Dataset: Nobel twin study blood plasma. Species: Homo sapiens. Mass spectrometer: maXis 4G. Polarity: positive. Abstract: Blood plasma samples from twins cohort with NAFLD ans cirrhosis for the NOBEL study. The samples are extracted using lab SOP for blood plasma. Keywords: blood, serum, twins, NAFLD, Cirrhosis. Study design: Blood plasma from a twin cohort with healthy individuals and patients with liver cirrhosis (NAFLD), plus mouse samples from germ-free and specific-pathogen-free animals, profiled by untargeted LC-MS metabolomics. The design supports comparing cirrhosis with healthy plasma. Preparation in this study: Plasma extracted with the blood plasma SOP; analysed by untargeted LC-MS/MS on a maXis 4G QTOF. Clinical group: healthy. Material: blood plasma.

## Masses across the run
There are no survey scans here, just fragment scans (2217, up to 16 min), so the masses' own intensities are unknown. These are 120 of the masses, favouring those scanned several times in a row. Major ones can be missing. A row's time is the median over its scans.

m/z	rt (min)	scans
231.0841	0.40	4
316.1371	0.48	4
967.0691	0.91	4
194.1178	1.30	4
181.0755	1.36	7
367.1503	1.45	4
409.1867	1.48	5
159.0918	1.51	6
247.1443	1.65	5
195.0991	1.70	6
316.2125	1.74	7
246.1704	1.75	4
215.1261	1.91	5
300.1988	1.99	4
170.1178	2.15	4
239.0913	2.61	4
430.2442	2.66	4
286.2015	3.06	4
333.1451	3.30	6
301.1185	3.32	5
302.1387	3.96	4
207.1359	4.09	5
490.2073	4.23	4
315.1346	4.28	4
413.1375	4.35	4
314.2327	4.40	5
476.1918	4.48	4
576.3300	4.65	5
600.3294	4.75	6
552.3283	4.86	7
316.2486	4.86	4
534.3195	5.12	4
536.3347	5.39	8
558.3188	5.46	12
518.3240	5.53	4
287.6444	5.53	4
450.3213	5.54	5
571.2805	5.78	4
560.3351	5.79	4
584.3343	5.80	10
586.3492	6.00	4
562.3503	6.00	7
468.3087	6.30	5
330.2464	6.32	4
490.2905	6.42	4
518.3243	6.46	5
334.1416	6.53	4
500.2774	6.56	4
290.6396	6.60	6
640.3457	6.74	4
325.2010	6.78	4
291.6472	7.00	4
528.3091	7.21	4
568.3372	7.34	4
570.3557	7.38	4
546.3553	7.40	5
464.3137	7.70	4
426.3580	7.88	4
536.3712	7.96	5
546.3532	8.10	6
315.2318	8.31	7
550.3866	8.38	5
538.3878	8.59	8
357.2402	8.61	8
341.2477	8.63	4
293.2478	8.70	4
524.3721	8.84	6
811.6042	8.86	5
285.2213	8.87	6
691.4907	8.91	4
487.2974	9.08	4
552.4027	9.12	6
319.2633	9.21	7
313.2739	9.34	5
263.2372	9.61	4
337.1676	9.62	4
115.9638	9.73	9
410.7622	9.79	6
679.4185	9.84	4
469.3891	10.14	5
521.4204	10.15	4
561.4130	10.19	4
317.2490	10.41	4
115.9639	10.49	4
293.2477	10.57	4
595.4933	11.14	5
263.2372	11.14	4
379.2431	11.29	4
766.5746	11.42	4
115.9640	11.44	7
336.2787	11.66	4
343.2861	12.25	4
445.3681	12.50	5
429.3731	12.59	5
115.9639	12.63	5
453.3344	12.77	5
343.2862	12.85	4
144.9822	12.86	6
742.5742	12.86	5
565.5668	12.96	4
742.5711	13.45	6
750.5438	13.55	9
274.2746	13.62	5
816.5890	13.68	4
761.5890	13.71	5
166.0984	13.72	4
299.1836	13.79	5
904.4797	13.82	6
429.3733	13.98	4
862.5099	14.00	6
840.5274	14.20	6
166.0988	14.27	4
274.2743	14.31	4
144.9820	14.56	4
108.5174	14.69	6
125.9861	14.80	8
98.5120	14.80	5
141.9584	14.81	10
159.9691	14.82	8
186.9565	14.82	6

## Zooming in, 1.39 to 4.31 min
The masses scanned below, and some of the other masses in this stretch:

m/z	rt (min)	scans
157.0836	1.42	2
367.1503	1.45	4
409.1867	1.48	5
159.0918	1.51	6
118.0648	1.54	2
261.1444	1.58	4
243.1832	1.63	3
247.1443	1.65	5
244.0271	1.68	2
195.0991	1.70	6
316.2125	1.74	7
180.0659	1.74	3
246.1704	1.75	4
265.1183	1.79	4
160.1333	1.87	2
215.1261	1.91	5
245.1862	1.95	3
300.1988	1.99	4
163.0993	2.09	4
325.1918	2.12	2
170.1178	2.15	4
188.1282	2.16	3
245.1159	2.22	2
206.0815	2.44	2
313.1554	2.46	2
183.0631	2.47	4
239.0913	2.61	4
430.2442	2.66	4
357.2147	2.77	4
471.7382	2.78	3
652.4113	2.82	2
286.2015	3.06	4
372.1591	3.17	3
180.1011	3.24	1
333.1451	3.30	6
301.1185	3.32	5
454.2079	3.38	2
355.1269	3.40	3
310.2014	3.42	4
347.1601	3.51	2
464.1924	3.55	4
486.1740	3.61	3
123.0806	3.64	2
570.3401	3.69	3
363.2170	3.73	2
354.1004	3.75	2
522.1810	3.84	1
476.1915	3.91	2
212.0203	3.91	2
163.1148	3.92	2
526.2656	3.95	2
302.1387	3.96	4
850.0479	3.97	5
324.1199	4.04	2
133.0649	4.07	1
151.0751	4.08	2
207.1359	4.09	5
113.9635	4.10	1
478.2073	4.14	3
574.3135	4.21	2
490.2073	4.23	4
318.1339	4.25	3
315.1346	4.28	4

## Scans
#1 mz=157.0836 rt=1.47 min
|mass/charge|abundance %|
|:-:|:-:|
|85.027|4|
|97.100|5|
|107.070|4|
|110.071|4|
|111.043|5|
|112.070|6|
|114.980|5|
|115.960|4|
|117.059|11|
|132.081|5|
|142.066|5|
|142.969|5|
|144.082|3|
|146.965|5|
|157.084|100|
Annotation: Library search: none. No formula scored well. Fragments with one fitting formula: 110.071 C5H8N3+, 107.070 C4H11O3+.

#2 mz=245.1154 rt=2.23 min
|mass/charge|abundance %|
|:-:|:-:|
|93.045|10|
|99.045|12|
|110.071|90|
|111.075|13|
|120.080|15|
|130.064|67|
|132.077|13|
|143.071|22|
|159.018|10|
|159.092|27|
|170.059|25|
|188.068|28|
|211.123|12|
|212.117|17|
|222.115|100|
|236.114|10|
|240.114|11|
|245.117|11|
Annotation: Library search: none. No formula scored well. Fragments with one fitting formula: 120.080 C8H10N+, 110.071 C5H8N3+, 93.045 C5H5N2+.

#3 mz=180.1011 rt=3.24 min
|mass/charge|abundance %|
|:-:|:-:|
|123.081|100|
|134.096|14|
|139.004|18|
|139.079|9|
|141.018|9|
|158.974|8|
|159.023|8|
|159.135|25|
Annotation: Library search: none. No formula scored well. Mass differences fit CH2O2 to 134.096. Fragments with one fitting formula: 134.096 C9H12N+.

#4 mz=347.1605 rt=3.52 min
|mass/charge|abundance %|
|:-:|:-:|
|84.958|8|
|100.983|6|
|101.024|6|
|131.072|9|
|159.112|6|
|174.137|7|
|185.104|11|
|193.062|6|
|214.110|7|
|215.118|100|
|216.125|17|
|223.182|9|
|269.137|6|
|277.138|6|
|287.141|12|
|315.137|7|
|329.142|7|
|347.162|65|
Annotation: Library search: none. No formula scored well. Mass differences fit C5H8O4 to 215.118. Fragments with one fitting formula: 159.112 C7H15N2O2+.

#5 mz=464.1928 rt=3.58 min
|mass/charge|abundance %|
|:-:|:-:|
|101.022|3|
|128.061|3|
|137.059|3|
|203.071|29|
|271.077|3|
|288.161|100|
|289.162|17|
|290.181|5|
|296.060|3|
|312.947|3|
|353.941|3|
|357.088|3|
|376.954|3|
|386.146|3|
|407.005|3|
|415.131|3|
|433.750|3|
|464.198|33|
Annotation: Tentative composition C23H30NO9+. A better scan would help confirm this.

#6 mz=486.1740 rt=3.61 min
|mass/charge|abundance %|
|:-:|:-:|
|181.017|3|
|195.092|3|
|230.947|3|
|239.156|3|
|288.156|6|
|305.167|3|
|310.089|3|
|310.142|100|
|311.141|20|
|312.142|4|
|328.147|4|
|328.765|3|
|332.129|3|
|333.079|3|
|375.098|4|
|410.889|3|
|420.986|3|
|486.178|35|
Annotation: Tentative composition C23H29NNaO9+. This ion alone may not settle the call.
Peak formulas, by exact mass: m/z 288.156 C15H23NNaO3+; m/z 310.142 C19H20NO3+; m/z 486.178 precursor

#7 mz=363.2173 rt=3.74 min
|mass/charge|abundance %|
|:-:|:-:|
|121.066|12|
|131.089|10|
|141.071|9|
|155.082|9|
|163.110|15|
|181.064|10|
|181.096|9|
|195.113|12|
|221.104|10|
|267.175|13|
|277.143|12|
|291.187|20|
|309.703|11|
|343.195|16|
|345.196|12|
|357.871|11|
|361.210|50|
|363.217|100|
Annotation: The ion is C21H31O5+. A better scan would help confirm this.

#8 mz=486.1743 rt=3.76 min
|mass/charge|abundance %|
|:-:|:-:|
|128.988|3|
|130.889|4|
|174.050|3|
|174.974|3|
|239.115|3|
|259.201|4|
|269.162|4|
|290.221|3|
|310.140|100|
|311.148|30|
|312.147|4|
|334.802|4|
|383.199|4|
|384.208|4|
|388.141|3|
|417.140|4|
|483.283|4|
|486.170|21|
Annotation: Tentative composition C23H29NNaO9+. This ion alone may not settle the call.
Peak formulas, by exact mass: m/z 310.140 C17H21NNaO3+; m/z 311.148 C16H23O6+; m/z 486.170 precursor

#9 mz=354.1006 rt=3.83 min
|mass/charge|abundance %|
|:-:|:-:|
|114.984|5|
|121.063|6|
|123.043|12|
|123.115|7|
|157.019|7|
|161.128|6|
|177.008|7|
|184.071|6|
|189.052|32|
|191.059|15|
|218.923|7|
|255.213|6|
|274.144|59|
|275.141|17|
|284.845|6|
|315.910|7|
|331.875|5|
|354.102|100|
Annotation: Tentative composition C16H20NO6S+. This spectrum alone may not be enough to confirm it.

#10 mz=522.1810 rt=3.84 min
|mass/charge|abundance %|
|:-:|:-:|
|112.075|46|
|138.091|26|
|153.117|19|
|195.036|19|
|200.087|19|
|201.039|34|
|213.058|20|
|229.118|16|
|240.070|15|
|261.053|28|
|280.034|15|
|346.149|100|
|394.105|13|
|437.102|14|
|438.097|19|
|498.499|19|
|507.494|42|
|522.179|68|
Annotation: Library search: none. No formula scored well. Mass differences fit C6H8O6 to 346.149. Fragments with one fitting formula: 112.075 C6H10NO+.

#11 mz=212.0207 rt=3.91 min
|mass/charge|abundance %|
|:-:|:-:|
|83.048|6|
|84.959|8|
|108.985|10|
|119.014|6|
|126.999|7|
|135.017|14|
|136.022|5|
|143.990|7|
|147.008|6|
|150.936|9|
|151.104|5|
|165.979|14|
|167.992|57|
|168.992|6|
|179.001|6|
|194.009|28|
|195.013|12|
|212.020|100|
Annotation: The ion is C9H10NOS2+. A better scan would help confirm this.

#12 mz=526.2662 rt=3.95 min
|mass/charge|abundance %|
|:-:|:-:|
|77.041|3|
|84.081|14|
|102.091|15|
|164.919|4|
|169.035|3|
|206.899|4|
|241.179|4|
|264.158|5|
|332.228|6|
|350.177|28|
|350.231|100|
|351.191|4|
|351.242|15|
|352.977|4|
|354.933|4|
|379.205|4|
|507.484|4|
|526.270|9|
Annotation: Tentative composition C26H40NO10+. A better scan would help confirm this.
Peak formulas, by exact mass: m/z 84.081 C5H10N+; m/z 102.091 C5H12NO+; m/z 350.231 C20H32NO4+; m/z 526.270 precursor

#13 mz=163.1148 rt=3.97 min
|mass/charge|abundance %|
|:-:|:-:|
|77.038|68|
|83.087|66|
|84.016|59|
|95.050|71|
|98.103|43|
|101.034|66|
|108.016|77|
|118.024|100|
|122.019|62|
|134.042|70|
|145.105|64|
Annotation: Tentative composition C8H19OS+. A better scan would help confirm this. Much of the strong signal is not assigned to this ion.

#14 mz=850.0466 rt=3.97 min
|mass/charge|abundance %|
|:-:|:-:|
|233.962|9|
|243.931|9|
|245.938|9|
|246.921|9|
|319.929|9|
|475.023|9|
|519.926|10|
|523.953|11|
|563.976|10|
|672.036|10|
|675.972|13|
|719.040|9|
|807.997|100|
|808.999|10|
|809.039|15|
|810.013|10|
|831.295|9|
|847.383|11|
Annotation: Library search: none. No formula scored well. Mass differences fit C3H6 to 807.997.

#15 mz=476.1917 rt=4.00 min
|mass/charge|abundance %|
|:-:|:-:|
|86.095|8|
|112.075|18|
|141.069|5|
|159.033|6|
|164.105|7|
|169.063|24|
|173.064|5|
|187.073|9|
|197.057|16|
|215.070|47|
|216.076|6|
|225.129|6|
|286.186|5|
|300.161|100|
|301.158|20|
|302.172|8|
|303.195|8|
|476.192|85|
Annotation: Tentative composition C24H30NO9+. A better scan would help confirm this.

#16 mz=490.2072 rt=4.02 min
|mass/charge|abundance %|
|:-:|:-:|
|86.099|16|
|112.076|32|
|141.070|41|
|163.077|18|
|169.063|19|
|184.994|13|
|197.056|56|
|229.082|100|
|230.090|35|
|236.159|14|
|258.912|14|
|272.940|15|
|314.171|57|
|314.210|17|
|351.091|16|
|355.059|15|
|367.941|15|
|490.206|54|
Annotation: Tentative composition C25H32NO9+. A better scan would help confirm this. Much of the strong signal is not assigned to this ion.

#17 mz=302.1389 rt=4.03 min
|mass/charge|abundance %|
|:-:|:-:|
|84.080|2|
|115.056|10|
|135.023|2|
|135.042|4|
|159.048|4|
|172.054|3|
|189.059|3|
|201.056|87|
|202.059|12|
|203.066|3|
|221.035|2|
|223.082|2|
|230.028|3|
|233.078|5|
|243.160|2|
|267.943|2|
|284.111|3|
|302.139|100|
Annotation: Tentative composition C17H20NO4+. A better scan would help confirm this.

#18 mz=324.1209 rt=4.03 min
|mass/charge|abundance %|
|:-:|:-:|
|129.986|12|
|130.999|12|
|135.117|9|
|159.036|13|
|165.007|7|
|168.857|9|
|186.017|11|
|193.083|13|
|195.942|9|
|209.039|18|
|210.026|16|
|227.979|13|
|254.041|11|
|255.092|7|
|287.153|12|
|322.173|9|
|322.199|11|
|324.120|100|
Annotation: Tentative composition C17H19NNaO4+. This ion alone may not settle the call.

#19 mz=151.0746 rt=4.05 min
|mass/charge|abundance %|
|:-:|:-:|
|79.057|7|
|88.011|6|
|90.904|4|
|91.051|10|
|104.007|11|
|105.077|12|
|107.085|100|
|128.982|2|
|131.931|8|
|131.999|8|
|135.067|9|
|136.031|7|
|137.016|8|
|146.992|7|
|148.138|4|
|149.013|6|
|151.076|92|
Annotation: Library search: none. No formula scored well. Mass differences fit CO2 to 107.085. Fragments with one fitting formula: 107.085 C8H11+.

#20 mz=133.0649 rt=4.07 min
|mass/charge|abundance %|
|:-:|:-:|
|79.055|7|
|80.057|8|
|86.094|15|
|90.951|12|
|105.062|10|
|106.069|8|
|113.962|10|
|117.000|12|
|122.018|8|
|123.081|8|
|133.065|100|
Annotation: The ion is C9H9O+. A better scan would help confirm this.

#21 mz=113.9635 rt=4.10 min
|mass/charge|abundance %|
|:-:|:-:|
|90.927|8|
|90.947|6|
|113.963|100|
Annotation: Likely iron adduct ion: FeC2H4NO+. A better scan would help confirm this.

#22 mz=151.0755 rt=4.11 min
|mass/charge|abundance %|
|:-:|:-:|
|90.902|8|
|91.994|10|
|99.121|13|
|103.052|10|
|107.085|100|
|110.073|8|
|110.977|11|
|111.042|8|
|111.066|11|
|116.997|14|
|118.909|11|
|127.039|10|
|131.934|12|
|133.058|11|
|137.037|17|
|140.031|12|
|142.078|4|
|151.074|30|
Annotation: Ion C9H11O2+, likely [M+H]+ of C9H10O2; structure open.

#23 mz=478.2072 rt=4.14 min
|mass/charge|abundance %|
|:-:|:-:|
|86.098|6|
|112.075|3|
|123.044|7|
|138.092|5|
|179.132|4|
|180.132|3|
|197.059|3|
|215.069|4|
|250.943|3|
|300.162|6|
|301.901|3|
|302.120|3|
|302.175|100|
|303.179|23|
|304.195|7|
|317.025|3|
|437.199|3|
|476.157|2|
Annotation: Tentative composition C24H32NO9+. A better scan would help confirm this.
Peak formulas, by exact mass: m/z 123.044 C7H7O2+; m/z 138.092 C8H12NO+; m/z 302.175 C18H24NO3+

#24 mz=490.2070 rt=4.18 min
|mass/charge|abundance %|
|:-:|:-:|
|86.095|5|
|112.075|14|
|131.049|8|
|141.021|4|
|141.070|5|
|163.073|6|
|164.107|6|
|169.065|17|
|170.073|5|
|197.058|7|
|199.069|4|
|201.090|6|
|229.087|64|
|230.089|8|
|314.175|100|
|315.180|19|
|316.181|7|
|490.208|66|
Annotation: Ion C25H32NO9+, likely [M+H]+ of C25H31NO9; structure open.
Chance of each structure for C25H31NO9 [M+H]+: COc1cc(C=CC=CC=CC(=O)N2CCCCC2)ccc1OC1OC(C(=O)O)C(O)C(O)C1O (in silico), p=0.15; not listed, p=0.85
Peak formulas, by exact mass: m/z 112.075 C6H10NO+; m/z 131.049 C9H7O+; m/z 141.070 C11H9+; m/z 164.107 C10H14NO+; m/z 169.065 C12H9O+; m/z 201.090 C13H13O2+; m/z 314.175 C19H24NO3+; m/z 490.208 precursor

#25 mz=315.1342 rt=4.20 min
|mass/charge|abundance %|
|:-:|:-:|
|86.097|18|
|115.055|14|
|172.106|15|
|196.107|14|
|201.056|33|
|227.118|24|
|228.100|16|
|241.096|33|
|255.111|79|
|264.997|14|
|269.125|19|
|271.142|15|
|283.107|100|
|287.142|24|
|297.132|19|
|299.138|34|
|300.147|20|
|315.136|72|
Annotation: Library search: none. No formula scored well. Mass differences fit CH4O to 283.107, C2H4O2 to 255.111.

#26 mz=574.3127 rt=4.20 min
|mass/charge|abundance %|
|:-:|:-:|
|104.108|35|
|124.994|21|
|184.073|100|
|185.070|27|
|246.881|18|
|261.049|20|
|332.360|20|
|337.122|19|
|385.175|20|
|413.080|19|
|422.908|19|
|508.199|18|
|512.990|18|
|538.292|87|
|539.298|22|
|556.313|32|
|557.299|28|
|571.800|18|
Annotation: Tentative composition C28H49NO9P+. A better scan would help confirm this. Much of the strong signal is not assigned to this ion.

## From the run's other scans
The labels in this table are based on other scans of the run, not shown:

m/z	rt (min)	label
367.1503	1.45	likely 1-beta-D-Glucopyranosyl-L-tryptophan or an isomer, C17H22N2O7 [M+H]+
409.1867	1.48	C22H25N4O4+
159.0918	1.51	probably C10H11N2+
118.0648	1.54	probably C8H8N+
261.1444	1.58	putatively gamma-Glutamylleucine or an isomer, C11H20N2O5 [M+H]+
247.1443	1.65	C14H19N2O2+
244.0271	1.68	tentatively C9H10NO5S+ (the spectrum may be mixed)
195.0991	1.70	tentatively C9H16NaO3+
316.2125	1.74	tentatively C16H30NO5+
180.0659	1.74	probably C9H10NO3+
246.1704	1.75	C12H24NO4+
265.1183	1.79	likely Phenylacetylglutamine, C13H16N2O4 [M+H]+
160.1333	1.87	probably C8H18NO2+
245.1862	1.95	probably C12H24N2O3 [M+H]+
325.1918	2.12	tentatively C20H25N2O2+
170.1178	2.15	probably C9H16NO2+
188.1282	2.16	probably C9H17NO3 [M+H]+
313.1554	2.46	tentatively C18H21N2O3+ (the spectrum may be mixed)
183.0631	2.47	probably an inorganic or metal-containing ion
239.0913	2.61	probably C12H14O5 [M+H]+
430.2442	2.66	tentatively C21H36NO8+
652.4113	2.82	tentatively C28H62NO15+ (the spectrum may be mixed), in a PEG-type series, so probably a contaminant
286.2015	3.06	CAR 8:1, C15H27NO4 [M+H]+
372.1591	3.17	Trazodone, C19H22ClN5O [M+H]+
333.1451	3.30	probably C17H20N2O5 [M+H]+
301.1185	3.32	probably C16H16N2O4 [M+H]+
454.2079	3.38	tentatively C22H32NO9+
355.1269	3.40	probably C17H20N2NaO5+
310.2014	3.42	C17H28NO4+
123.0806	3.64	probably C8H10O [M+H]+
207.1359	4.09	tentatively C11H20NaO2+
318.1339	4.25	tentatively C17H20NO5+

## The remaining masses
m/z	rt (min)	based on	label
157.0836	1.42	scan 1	no label
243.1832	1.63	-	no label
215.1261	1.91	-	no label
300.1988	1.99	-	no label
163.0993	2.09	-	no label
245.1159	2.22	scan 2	no label
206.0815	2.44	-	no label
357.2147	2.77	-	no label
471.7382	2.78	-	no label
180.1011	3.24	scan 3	no label
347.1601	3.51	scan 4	no label
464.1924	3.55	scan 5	tentatively C23H30NO9+
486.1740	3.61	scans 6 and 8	tentatively C23H29NNaO9+
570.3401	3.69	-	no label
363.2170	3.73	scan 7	probably C21H31O5+
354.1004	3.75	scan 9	tentatively C16H20NO6S+
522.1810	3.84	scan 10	no label
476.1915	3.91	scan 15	tentatively C24H30NO9+
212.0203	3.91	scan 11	probably C9H10NOS2+
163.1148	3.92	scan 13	tentatively C8H19OS+ (the spectrum may be mixed)
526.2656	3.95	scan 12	tentatively C26H40NO10+
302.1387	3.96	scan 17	tentatively C17H20NO4+
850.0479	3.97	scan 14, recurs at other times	no label (perhaps background, or a peak's tail)
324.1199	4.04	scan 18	tentatively C17H19NNaO4+
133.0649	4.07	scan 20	probably C9H9O+
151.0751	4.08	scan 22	probably C9H10O2 [M+H]+
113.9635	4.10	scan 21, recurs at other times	probably an iron adduct ion (perhaps background, or a peak's tail)
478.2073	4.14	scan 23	tentatively C24H32NO9+
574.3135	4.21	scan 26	tentatively C28H49NO9P+ (the spectrum may be mixed)
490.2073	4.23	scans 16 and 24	probably C25H31NO9 [M+H]+
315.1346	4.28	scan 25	no label